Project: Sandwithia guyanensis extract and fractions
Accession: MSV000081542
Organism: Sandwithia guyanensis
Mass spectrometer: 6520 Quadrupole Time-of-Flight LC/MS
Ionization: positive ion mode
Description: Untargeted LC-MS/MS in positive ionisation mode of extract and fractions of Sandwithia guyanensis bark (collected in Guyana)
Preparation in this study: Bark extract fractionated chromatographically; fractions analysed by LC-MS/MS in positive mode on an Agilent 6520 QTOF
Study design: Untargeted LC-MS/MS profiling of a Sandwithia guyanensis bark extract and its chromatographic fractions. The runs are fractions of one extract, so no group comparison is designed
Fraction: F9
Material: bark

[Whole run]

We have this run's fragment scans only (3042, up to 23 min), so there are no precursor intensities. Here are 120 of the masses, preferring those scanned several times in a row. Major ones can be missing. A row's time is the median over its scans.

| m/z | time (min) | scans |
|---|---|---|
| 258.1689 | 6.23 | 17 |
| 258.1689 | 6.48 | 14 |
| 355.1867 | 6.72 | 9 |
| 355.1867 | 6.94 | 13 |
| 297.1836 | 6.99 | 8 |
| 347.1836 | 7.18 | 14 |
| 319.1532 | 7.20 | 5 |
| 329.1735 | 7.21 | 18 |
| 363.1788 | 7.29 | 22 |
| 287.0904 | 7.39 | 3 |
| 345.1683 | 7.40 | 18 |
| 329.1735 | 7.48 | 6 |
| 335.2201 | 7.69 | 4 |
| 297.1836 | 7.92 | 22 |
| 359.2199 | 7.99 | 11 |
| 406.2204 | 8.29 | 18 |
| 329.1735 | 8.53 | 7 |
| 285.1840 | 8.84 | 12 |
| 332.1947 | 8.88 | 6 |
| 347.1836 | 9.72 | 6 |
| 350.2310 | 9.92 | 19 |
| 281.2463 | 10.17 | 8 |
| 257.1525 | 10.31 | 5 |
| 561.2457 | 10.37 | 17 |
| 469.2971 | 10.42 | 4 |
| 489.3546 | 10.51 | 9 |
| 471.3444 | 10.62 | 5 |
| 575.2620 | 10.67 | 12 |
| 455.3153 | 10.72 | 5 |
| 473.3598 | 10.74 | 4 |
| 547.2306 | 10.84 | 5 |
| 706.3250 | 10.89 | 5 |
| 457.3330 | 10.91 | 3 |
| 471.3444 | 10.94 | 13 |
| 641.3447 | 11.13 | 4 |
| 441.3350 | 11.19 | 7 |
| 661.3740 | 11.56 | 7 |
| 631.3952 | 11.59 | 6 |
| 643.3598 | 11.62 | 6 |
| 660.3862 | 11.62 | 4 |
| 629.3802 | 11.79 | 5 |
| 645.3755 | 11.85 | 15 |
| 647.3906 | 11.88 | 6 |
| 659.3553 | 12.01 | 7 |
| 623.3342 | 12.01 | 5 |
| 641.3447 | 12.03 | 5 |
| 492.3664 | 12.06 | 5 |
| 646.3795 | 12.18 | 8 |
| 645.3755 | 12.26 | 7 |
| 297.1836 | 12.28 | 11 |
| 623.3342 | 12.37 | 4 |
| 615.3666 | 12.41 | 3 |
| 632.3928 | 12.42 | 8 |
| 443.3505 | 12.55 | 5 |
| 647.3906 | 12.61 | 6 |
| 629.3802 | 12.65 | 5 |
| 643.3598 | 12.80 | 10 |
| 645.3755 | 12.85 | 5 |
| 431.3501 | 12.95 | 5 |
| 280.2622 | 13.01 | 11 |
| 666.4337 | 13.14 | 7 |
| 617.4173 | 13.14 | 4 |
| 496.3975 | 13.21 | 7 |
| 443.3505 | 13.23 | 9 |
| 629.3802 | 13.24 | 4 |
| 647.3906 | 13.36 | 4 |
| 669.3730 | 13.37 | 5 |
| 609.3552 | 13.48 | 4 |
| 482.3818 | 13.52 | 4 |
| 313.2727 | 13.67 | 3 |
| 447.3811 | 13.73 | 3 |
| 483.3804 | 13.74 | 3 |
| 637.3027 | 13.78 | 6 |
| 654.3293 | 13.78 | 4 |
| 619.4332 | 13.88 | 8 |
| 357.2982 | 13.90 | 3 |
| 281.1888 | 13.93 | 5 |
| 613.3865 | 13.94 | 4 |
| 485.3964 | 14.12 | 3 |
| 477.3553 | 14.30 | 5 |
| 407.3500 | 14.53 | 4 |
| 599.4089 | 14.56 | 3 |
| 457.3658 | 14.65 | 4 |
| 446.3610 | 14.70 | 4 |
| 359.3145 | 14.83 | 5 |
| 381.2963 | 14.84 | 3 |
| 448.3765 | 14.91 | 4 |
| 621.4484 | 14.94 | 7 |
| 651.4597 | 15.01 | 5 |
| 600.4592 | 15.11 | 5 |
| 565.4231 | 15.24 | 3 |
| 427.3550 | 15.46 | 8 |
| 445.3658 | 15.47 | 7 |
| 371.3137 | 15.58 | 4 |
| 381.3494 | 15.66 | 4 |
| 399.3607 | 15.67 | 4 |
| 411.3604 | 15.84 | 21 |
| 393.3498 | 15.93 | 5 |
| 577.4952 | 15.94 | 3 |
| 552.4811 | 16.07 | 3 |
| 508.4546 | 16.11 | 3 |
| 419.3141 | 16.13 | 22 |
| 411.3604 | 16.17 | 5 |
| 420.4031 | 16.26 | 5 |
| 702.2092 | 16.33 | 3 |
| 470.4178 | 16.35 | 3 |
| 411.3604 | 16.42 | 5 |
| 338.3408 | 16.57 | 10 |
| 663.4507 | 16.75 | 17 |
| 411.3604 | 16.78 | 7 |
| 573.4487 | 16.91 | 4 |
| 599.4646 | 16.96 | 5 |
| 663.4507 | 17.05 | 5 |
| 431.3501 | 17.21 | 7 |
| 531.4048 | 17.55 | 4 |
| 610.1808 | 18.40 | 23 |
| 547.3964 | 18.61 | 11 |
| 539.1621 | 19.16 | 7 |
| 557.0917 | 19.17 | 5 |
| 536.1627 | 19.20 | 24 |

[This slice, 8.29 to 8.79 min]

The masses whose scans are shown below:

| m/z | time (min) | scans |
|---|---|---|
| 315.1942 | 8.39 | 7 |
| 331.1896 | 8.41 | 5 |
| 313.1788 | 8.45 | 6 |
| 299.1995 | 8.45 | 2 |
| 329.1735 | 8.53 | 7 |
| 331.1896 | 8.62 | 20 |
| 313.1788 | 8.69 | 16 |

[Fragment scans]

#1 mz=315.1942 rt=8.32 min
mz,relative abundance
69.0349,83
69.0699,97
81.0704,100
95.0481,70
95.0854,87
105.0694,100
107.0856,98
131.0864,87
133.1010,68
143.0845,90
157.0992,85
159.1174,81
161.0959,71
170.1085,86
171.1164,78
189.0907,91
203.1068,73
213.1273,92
Ion formula C20H27O3+; adduct and structure open.
Annotated peaks: 69.0699 C5H9+; 81.0704 C6H9+; 95.0854 C7H11+; 105.0694 C8H9+; 107.0856 C8H11+; 131.0864 C10H11+; 133.1010 C10H13+; 159.1174 C12H15+; 161.0959 C11H13O+; 170.1085 C13H14+•; 171.1164 C13H15+; 189.0907 C12H13O2+; 203.1068 C13H15O2+; 213.1273 C15H17O+

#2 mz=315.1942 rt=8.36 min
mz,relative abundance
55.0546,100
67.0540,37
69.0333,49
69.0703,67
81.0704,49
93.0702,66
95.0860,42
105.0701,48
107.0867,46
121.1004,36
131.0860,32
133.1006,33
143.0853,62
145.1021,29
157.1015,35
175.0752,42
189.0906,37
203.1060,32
Ion formula C20H27O3+; adduct and structure open.
Annotated peaks: 55.0546 C4H7+; 67.0540 C5H7+; 69.0333 C4H5O+; 69.0703 C5H9+; 81.0704 C6H9+; 93.0702 C7H9+; 95.0860 C7H11+; 105.0701 C8H9+; 121.1004 C9H13+; 131.0860 C10H11+; 133.1006 C10H13+; 143.0853 C11H11+; 145.1021 C11H13+; 157.1015 C12H13+; 175.0752 C11H11O2+; 189.0906 C12H13O2+; 203.1060 C13H15O2+

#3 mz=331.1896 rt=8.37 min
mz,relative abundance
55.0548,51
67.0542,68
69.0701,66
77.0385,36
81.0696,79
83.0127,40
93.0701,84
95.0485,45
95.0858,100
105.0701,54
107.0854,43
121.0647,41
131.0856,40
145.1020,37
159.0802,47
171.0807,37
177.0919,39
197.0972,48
C20H27O4+; most likely C20H26O4 as [M+H]+. No structure assigned.
Annotated peaks: 55.0548 C4H7+; 67.0542 C5H7+; 69.0701 C5H9+; 77.0385 C6H5+; 81.0696 C6H9+; 83.0127 C4H3O2+; 93.0701 C7H9+; 95.0485 C6H7O+; 95.0858 C7H11+; 105.0701 C8H9+; 107.0854 C8H11+; 121.0647 C8H9O+; 131.0856 C10H11+; 145.1020 C11H13+; 159.0802 C11H11O+; 171.0807 C12H11O+; 177.0919 C11H13O2+

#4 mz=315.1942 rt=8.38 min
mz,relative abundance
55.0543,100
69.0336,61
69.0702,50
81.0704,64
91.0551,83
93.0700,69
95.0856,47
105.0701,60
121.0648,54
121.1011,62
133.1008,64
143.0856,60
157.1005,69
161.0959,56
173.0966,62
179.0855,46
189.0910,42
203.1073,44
C20H27O3+; most likely C20H26O3 as [M+H]+. No structure assigned.
Chance of each structure for C20H26O3 [M+H]+: 4-Oxoretinoic acid, CC(C=CC1=C(C)C(=O)CCC1(C)C)=CC=CC(C)=CC(=O)O, p=0.16; not listed, p=0.84
Annotated peaks: 55.0543 C4H7+; 69.0336 C4H5O+; 69.0702 C5H9+; 81.0704 C6H9+; 91.0551 C7H7+; 93.0700 C7H9+; 95.0856 C7H11+; 105.0701 C8H9+; 121.0648 C8H9O+; 121.1011 C9H13+; 133.1008 C10H13+; 143.0856 C11H11+; 157.1005 C12H13+; 161.0959 C11H13O+; 173.0966 C12H13O+; 189.0910 C12H13O2+; 203.1073 C13H15O2+

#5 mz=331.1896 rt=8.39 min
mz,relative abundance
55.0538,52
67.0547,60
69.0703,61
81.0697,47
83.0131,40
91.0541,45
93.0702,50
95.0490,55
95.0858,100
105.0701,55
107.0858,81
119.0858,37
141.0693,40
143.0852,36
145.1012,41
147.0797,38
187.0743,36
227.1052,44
C20H27O4+; most likely C20H26O4 as [M+H]+. No structure assigned.
Annotated peaks: 55.0538 C4H7+; 67.0547 C5H7+; 69.0703 C5H9+; 81.0697 C6H9+; 83.0131 C4H3O2+; 91.0541 C7H7+; 93.0702 C7H9+; 95.0490 C6H7O+; 95.0858 C7H11+; 105.0701 C8H9+; 107.0858 C8H11+; 119.0858 C9H11+; 141.0693 C11H9+; 143.0852 C11H11+; 145.1012 C11H13+; 147.0797 C10H11O+

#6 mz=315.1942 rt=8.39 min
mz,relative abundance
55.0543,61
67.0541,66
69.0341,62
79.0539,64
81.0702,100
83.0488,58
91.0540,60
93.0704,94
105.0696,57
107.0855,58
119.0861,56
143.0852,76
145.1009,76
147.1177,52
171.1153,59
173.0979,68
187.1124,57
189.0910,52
C20H27O3+; most likely C20H26O3 as [M+H]+. No structure assigned.
Chance of each structure for C20H26O3 [M+H]+: 4-Oxoretinoic acid, CC(C=CC1=C(C)C(=O)CCC1(C)C)=CC=CC(C)=CC(=O)O, p=0.12; not listed, p=0.88
Annotated peaks: 55.0543 C4H7+; 67.0541 C5H7+; 69.0341 C4H5O+; 79.0539 C6H7+; 81.0702 C6H9+; 83.0488 C5H7O+; 91.0540 C7H7+; 93.0704 C7H9+; 105.0696 C8H9+; 107.0855 C8H11+; 119.0861 C9H11+; 143.0852 C11H11+; 145.1009 C11H13+; 147.1177 C11H15+; 187.1124 C13H15O+; 189.0910 C12H13O2+

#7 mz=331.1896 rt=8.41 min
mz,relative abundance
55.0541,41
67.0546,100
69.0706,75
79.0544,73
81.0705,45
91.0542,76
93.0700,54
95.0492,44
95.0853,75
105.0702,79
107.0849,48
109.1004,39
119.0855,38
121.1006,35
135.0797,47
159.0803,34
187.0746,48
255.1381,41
C20H27O4+; most likely C20H26O4 as [M+H]+. No structure assigned.
Annotated peaks: 55.0541 C4H7+; 67.0546 C5H7+; 69.0706 C5H9+; 79.0544 C6H7+; 81.0705 C6H9+; 91.0542 C7H7+; 93.0700 C7H9+; 95.0492 C6H7O+; 95.0853 C7H11+; 105.0702 C8H9+; 107.0849 C8H11+; 109.1004 C8H13+; 119.0855 C9H11+; 121.1006 C9H13+; 135.0797 C9H11O+; 159.0803 C11H11O+; 187.0746 C12H11O2+; 255.1381 C17H19O2+ (loss of C3H8O2)

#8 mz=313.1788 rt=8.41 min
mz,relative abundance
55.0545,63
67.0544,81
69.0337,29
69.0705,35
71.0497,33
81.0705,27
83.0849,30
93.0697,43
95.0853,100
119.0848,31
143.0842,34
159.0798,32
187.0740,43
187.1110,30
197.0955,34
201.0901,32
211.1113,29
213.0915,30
Ion formula C20H25O3+; adduct and structure open.
Annotated peaks: 55.0545 C4H7+; 67.0544 C5H7+; 69.0337 C4H5O+; 69.0705 C5H9+; 71.0497 C4H7O+; 81.0705 C6H9+; 83.0849 C6H11+; 93.0697 C7H9+; 95.0853 C7H11+; 119.0848 C9H11+; 159.0798 C11H11O+; 187.1110 C13H15O+; 197.0955 C14H13O+; 211.1113 C15H15O+; 213.0915 C14H13O2+

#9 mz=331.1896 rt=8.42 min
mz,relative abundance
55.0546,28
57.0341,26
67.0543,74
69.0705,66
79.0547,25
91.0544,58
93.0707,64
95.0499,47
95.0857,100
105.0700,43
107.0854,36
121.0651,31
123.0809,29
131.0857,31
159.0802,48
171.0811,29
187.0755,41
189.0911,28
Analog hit: 9-hydroxy-1,4a-dimethyl-7-propan-2-yl-2,3,4,9,10,10a-hexahydrophenanthrene-1-carboxylic acid | CC(C)c1ccc2c(c1)C(O)CC1C(C)(C(=O)O)CCCC21C | [M+H]+ | delta +13.9793 | +O -H2. Formula C20H26O4, [M+H]+. Treat the relationship as a lead only.
Annotated peaks: 55.0546 C4H7+; 67.0543 C5H7+; 69.0705 C5H9+; 79.0547 C6H7+; 91.0544 C7H7+; 93.0707 C7H9+; 95.0499 C6H7O+; 95.0857 C7H11+; 105.0700 C8H9+; 107.0854 C8H11+; 121.0651 C8H9O+; 123.0809 C8H11O+; 131.0857 C10H11+; 159.0802 C11H11O+; 171.0811 C12H11O+; 187.0755 C12H11O2+; 189.0911 C12H13O2+

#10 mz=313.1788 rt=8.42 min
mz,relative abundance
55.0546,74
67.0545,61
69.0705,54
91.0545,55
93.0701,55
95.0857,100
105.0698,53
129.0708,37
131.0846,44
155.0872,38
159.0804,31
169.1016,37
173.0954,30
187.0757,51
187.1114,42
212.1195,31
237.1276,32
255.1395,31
Ion formula C20H25O3+; adduct and structure open.
Annotated peaks: 55.0546 C4H7+; 67.0545 C5H7+; 69.0705 C5H9+; 91.0545 C7H7+; 93.0701 C7H9+; 95.0857 C7H11+; 105.0698 C8H9+; 129.0708 C10H9+; 131.0846 C10H11+; 159.0804 C11H11O+; 169.1016 C13H13+; 173.0954 C12H13O+; 187.0757 C12H11O2+; 187.1114 C13H15O+; 212.1195 C15H16O+•; 237.1276 C17H17O+ (loss of C3H8O2)

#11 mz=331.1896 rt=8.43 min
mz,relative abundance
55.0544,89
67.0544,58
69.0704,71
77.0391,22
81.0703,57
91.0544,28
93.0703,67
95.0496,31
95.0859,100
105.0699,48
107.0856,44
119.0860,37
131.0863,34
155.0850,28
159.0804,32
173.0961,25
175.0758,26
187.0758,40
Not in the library, but it fragments like 9-hydroxy-1,4a-dimethyl-7-propan-2-yl-2,3,4,9,10,10a-hexahydrophenanthrene-1-carboxylic acid (CC(C)c1ccc2c(c1)C(O)CC1C(C)(C(=O)O)CCCC21C) offset by +13.9793 = +O -H2. Formula C20H26O4, [M+H]+. Treat the relationship as a lead only.
Annotated peaks: 55.0544 C4H7+; 67.0544 C5H7+; 69.0704 C5H9+; 81.0703 C6H9+; 91.0544 C7H7+; 93.0703 C7H9+; 95.0496 C6H7O+; 95.0859 C7H11+; 105.0699 C8H9+; 107.0856 C8H11+; 119.0860 C9H11+; 131.0863 C10H11+; 155.0850 C12H11+; 159.0804 C11H11O+; 173.0961 C12H13O+; 175.0758 C11H11O2+; 187.0758 C12H11O2+

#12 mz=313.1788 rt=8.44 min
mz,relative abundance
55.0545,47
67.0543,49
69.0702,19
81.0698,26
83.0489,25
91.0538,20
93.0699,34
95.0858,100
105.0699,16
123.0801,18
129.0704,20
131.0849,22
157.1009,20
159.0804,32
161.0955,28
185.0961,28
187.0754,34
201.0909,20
Ion formula C20H25O3+; adduct and structure open.
Annotated peaks: 55.0545 C4H7+; 67.0543 C5H7+; 69.0702 C5H9+; 81.0698 C6H9+; 83.0489 C5H7O+; 91.0538 C7H7+; 93.0699 C7H9+; 95.0858 C7H11+; 105.0699 C8H9+; 123.0801 C8H11O+; 129.0704 C10H9+; 131.0849 C10H11+; 157.1009 C12H13+; 159.0804 C11H11O+; 161.0955 C11H13O+; 185.0961 C13H13O+; 187.0754 C12H11O2+; 201.0909 C13H13O2+

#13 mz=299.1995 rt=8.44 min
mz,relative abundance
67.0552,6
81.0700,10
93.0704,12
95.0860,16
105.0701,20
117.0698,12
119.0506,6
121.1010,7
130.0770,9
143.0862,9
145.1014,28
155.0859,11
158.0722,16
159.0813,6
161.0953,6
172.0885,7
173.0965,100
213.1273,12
Ion formula C20H27O2+; adduct and structure open.
Annotated peaks: 67.0552 C5H7+; 81.0700 C6H9+; 93.0704 C7H9+; 95.0860 C7H11+; 105.0701 C8H9+; 117.0698 C9H9+; 121.1010 C9H13+; 143.0862 C11H11+; 145.1014 C11H13+; 155.0859 C12H11+; 158.0722 C11H10O+•; 159.0813 C11H11O+; 161.0953 C11H13O+; 173.0965 C12H13O+; 213.1273 C15H17O+ (loss of C5H10O)

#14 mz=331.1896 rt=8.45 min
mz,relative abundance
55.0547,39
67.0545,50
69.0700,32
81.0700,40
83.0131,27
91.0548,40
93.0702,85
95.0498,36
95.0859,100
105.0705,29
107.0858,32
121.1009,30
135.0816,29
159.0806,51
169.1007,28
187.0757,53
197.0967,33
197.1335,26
C20H27O4+; most likely C20H26O4 as [M+H]+. No structure assigned.
Annotated peaks: 55.0547 C4H7+; 67.0545 C5H7+; 69.0700 C5H9+; 81.0700 C6H9+; 83.0131 C4H3O2+; 91.0548 C7H7+; 93.0702 C7H9+; 95.0498 C6H7O+; 95.0859 C7H11+; 105.0705 C8H9+; 107.0858 C8H11+; 121.1009 C9H13+; 159.0806 C11H11O+; 169.1007 C13H13+; 187.0757 C12H11O2+; 197.0967 C14H13O+; 197.1335 C15H17+

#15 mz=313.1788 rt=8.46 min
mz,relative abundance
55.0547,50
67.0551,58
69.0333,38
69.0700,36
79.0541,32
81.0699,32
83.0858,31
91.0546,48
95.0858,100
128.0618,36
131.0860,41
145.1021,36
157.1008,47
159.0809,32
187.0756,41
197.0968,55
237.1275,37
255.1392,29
Ion formula C20H25O3+; adduct and structure open.
Annotated peaks: 55.0547 C4H7+; 67.0551 C5H7+; 69.0333 C4H5O+; 69.0700 C5H9+; 79.0541 C6H7+; 81.0699 C6H9+; 83.0858 C6H11+; 91.0546 C7H7+; 95.0858 C7H11+; 128.0618 C10H8+•; 131.0860 C10H11+; 145.1021 C11H13+; 157.1008 C12H13+; 159.0809 C11H11O+; 187.0756 C12H11O2+; 197.0968 C14H13O+; 237.1275 C17H17O+ (loss of C3H8O2); 255.1392 C17H19O2+ (loss of C3H6O)

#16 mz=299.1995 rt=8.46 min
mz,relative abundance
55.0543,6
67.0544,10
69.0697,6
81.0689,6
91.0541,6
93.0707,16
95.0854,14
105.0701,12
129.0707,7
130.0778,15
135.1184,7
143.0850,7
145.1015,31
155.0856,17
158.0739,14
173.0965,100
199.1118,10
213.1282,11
Ion formula C20H27O2+; adduct and structure open.
Annotated peaks: 55.0543 C4H7+; 67.0544 C5H7+; 69.0697 C5H9+; 81.0689 C6H9+; 91.0541 C7H7+; 93.0707 C7H9+; 95.0854 C7H11+; 105.0701 C8H9+; 129.0707 C10H9+; 130.0778 C10H10+•; 143.0850 C11H11+; 145.1015 C11H13+; 155.0856 C12H11+; 173.0965 C12H13O+; 199.1118 C14H15O+; 213.1282 C15H17O+ (loss of C5H10O)

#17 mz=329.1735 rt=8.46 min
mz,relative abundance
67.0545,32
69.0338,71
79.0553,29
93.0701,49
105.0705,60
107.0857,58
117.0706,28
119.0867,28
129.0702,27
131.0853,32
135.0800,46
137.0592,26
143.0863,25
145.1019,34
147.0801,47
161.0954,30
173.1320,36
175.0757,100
Ion formula C20H25O4+; adduct and structure open.
Annotated peaks: 67.0545 C5H7+; 69.0338 C4H5O+; 93.0701 C7H9+; 105.0705 C8H9+; 107.0857 C8H11+; 117.0706 C9H9+; 129.0702 C10H9+; 131.0853 C10H11+; 135.0800 C9H11O+; 137.0592 C8H9O2+; 143.0863 C11H11+; 145.1019 C11H13+; 147.0801 C10H11O+; 161.0954 C11H13O+; 173.1320 C13H17+; 175.0757 C11H11O2+

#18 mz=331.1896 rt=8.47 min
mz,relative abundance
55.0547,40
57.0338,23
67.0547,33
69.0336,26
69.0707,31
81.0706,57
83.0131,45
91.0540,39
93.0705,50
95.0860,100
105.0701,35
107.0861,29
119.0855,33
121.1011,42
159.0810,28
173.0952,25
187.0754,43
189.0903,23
Ion formula C20H27O4+; adduct and structure open.
Annotated peaks: 55.0547 C4H7+; 57.0338 C3H5O+; 67.0547 C5H7+; 69.0336 C4H5O+; 69.0707 C5H9+; 81.0706 C6H9+; 83.0131 C4H3O2+; 91.0540 C7H7+; 93.0705 C7H9+; 95.0860 C7H11+; 105.0701 C8H9+; 107.0861 C8H11+; 119.0855 C9H11+; 121.1011 C9H13+; 159.0810 C11H11O+; 173.0952 C12H13O+; 187.0754 C12H11O2+; 189.0903 C12H13O2+

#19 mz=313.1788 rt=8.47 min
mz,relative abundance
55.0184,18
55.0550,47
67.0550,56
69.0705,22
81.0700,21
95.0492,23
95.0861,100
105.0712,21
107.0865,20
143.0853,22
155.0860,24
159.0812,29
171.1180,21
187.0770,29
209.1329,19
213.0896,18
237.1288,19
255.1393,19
Ion formula C20H25O3+; adduct and structure open.
Annotated peaks: 55.0184 C3H3O+; 55.0550 C4H7+; 67.0550 C5H7+; 69.0705 C5H9+; 81.0700 C6H9+; 95.0492 C6H7O+; 95.0861 C7H11+; 107.0865 C8H11+; 143.0853 C11H11+; 155.0860 C12H11+; 159.0812 C11H11O+; 209.1329 C16H17+

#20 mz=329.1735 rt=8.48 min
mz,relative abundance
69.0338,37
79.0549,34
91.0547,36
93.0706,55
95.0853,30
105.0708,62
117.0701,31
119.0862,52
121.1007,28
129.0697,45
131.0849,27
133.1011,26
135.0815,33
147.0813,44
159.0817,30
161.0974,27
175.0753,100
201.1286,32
Ion formula C20H25O4+; adduct and structure open.
Annotated peaks: 69.0338 C4H5O+; 79.0549 C6H7+; 91.0547 C7H7+; 93.0706 C7H9+; 95.0853 C7H11+; 105.0708 C8H9+; 117.0701 C9H9+; 119.0862 C9H11+; 121.1007 C9H13+; 129.0697 C10H9+; 131.0849 C10H11+; 133.1011 C10H13+; 135.0815 C9H11O+; 147.0813 C10H11O+; 175.0753 C11H11O2+

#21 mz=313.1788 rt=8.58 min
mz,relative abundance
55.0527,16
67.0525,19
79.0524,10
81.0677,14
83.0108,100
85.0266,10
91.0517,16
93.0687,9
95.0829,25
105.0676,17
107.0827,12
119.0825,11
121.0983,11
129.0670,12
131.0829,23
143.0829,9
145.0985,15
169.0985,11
Ion formula C20H25O3+; adduct and structure open. This scan alone may not settle the call. Some main peaks are unassigned, so the spectrum may be mixed.

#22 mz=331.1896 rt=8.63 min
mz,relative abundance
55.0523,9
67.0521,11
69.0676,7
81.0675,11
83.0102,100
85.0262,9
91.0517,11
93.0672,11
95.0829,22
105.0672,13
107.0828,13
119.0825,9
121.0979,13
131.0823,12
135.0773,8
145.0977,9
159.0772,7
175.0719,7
Ion formula C20H27O4+; adduct and structure open. This scan alone may not settle the call. Some main peaks are unassigned, so the spectrum may be mixed.

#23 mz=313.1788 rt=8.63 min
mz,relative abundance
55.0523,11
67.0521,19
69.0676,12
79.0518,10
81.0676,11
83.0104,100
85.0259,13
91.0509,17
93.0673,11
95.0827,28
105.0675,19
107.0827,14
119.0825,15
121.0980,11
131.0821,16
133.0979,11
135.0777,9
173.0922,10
Ion formula C20H25O3+; adduct and structure open. This scan alone may not settle the call. Some main peaks are unassigned, so the spectrum may be mixed.

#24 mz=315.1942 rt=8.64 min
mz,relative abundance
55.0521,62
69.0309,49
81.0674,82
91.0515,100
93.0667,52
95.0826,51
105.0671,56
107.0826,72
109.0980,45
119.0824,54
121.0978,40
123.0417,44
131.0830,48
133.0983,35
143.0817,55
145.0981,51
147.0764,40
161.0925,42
Ion formula C20H27O3+; adduct and structure open. Some main peaks are unassigned, so the spectrum may be mixed.

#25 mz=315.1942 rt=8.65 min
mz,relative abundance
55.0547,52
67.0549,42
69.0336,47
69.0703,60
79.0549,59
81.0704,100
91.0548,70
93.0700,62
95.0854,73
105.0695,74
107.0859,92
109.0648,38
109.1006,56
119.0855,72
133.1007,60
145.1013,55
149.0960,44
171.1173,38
C20H27O3+; most likely C20H26O3 as [M+H]+. No structure assigned.
Annotated peaks: 55.0547 C4H7+; 67.0549 C5H7+; 69.0336 C4H5O+; 69.0703 C5H9+; 79.0549 C6H7+; 81.0704 C6H9+; 91.0548 C7H7+; 93.0700 C7H9+; 95.0854 C7H11+; 105.0695 C8H9+; 107.0859 C8H11+; 109.0648 C7H9O+; 109.1006 C8H13+; 119.0855 C9H11+; 133.1007 C10H13+; 145.1013 C11H13+; 149.0960 C10H13O+; 171.1173 C13H15+

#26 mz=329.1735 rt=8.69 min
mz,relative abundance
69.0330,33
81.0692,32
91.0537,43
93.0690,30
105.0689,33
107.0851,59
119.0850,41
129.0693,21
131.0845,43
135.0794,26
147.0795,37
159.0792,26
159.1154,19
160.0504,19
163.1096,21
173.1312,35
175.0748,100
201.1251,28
Best ion formula, uncertain: C20H25O4+. This ion alone may not settle the call.

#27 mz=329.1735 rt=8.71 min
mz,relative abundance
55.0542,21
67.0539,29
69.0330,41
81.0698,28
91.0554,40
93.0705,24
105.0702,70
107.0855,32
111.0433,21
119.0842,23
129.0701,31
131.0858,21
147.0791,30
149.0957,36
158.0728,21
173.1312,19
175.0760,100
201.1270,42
C20H25O4+; most likely C20H24O4 as [M+H]+. No structure assigned.
Annotated peaks: 55.0542 C4H7+; 67.0539 C5H7+; 69.0330 C4H5O+; 81.0698 C6H9+; 93.0705 C7H9+; 105.0702 C8H9+; 107.0855 C8H11+; 111.0433 C6H7O2+; 129.0701 C10H9+; 131.0858 C10H11+; 149.0957 C10H13O+; 158.0728 C11H10O+•; 175.0760 C11H11O2+; 201.1270 C14H17O+

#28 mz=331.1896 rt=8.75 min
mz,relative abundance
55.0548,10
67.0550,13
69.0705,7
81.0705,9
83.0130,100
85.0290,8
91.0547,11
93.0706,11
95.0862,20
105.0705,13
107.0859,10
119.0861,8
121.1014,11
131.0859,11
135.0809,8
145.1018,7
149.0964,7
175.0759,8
C20H27O4+; most likely C20H26O4 as [M+H]+. No structure assigned.
Annotated peaks: 55.0548 C4H7+; 67.0550 C5H7+; 69.0705 C5H9+; 81.0705 C6H9+; 83.0130 C4H3O2+; 85.0290 C4H5O2+; 91.0547 C7H7+; 93.0706 C7H9+; 95.0862 C7H11+; 105.0705 C8H9+; 107.0859 C8H11+; 119.0861 C9H11+; 121.1014 C9H13+; 131.0859 C10H11+; 135.0809 C9H11O+; 145.1018 C11H13+; 149.0964 C10H13O+; 175.0759 C11H11O2+

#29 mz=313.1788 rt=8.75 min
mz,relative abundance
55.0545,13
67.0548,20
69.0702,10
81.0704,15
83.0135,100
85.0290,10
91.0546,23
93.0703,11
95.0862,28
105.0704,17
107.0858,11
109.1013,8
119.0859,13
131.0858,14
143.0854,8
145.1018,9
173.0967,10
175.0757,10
Ion formula C20H25O3+; adduct and structure open.
Annotated peaks: 55.0545 C4H7+; 67.0548 C5H7+; 69.0702 C5H9+; 81.0704 C6H9+; 83.0135 C4H3O2+; 85.0290 C4H5O2+; 91.0546 C7H7+; 93.0703 C7H9+; 95.0862 C7H11+; 105.0704 C8H9+; 107.0858 C8H11+; 109.1013 C8H13+; 119.0859 C9H11+; 131.0858 C10H11+; 143.0854 C11H11+; 145.1018 C11H13+; 173.0967 C12H13O+; 175.0757 C11H11O2+

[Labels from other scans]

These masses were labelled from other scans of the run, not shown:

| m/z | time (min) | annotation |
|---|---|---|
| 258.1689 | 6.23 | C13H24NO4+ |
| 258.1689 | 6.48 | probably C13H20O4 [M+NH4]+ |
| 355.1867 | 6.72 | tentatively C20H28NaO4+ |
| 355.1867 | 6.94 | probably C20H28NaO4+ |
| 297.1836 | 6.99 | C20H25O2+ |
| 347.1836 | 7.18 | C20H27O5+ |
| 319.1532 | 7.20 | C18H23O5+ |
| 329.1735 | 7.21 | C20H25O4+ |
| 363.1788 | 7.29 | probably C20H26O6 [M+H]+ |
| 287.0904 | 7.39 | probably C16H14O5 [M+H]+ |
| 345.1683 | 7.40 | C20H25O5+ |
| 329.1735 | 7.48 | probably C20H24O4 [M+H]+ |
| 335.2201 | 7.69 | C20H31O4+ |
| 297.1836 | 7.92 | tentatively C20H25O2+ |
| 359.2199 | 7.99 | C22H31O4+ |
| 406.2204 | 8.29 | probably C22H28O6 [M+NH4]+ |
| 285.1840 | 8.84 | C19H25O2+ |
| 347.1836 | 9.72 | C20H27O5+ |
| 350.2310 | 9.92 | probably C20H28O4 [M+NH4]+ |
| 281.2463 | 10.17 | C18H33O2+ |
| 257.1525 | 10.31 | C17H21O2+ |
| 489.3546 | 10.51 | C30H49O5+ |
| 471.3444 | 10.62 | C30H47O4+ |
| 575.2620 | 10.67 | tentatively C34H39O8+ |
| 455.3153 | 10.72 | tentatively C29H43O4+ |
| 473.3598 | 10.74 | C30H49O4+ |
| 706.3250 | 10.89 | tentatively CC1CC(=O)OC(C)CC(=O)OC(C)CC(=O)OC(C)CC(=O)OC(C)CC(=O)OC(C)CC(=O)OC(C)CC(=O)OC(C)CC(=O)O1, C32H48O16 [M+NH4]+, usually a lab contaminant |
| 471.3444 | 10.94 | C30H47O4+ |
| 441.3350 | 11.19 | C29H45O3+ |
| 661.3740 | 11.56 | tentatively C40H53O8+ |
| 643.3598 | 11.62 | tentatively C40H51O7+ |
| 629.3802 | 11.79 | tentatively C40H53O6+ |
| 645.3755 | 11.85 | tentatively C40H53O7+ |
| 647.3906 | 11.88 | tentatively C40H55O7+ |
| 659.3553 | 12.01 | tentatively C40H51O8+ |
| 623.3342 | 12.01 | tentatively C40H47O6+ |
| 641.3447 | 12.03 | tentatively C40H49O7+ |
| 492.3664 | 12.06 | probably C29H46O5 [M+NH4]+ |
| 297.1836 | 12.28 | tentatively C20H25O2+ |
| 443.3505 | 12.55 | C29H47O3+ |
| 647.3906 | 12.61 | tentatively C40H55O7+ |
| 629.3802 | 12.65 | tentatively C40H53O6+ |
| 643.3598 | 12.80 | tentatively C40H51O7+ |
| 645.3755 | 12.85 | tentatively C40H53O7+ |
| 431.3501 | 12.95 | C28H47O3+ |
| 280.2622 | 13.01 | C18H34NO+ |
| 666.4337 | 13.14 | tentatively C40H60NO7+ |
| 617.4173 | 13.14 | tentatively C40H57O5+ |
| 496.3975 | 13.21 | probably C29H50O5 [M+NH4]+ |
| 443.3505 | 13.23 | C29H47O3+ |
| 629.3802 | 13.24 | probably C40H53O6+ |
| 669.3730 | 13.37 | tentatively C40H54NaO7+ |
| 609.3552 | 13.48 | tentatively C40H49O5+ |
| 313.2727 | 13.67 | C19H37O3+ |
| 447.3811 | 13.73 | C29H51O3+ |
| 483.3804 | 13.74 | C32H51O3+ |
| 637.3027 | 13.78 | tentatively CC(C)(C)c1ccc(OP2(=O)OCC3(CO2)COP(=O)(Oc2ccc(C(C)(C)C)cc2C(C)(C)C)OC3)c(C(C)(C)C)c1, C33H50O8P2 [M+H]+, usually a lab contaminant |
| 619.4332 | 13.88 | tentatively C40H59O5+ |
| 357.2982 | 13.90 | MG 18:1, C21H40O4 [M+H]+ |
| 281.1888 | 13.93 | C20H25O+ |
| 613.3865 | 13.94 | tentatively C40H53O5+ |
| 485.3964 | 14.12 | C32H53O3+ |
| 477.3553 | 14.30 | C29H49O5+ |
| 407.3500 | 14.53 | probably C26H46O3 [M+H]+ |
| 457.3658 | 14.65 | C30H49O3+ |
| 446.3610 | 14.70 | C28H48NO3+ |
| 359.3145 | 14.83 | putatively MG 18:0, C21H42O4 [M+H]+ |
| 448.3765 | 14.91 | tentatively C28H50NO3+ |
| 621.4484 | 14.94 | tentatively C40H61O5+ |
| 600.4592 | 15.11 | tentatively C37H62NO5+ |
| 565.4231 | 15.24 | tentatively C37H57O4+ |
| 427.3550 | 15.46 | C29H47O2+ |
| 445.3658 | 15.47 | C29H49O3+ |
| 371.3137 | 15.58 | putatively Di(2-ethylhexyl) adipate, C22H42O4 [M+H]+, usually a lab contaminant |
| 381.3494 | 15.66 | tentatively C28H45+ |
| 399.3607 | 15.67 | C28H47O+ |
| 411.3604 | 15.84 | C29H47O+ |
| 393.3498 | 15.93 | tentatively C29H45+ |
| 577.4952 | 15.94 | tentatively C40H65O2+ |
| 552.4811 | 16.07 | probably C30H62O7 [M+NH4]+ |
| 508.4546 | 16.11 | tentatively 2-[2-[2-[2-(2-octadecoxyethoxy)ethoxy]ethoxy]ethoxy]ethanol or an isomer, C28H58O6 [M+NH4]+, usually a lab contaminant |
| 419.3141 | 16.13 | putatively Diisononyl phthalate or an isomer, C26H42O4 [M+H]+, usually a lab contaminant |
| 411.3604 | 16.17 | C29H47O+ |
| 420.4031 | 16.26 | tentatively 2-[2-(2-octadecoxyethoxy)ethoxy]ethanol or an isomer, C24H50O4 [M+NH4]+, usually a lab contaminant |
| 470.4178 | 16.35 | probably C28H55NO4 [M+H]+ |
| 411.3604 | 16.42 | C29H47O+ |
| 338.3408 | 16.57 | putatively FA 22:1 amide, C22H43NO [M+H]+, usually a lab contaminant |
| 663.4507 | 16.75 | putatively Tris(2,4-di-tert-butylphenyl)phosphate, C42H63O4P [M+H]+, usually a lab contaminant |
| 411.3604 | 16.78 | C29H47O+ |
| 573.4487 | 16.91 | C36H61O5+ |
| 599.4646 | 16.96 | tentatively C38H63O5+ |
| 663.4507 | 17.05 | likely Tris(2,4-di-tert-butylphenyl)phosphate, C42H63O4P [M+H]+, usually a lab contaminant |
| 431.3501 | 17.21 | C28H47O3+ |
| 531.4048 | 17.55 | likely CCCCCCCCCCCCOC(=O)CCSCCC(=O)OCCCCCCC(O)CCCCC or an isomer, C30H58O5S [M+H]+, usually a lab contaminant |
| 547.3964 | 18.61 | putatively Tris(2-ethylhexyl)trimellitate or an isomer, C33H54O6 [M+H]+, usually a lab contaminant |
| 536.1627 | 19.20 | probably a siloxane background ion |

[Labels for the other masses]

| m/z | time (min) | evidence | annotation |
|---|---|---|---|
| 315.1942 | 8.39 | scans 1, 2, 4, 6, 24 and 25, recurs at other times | probably C20H26O3 [M+H]+ (perhaps background, or a peak's tail) |
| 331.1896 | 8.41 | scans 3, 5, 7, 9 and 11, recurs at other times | probably C20H26O4 [M+H]+ (perhaps background, or a peak's tail) |
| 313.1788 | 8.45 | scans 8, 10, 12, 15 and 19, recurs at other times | C20H25O3+ (perhaps background, or a peak's tail) |
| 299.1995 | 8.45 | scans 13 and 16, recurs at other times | C20H27O2+ (perhaps background, or a peak's tail) |
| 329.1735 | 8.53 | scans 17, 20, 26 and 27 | probably C20H24O4 [M+H]+ |
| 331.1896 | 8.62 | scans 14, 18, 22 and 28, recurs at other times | probably C20H26O4 [M+H]+ (perhaps background, or a peak's tail) |
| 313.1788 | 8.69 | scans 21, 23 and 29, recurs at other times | probably C20H25O3+ (the spectrum may be mixed) (perhaps background, or a peak's tail) |
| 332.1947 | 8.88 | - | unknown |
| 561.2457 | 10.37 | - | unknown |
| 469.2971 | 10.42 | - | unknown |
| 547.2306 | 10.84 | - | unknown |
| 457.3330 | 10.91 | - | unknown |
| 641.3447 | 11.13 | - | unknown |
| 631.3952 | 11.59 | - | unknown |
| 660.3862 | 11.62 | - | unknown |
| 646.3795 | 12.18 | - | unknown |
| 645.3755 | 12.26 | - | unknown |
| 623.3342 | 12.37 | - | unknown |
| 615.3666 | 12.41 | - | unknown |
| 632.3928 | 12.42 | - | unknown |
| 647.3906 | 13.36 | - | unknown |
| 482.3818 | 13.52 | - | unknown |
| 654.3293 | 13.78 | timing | probably [M+NH4]+ of the molecule that gives 637.3027 (C33H50O8P2), usually a lab contaminant |
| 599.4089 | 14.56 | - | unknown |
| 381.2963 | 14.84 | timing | probably [M+Na]+ of the molecule that gives 359.3145 (putatively MG 18:0) |
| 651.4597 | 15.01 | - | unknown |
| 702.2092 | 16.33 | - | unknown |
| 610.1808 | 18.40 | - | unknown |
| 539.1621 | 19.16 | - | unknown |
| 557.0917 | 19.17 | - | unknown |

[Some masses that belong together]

- At 13.78 min, 2 masses probably come from one molecule, tentatively CC(C)(C)c1ccc(OP2(=O)OCC3(CO2)COP(=O)(Oc2ccc(C(C)(C)C)cc2C(C)(C)C)OC3)c(C(C)(C)C)c1 (C33H50O8P2), usually a lab contaminant: 637.3027 [M+H]+ and 654.3293 [M+NH4]+.
- At 14.83 min, 2 masses probably come from one molecule, putatively MG 18:0 (C21H42O4): 359.3145 [M+H]+ and 381.2963 [M+Na]+.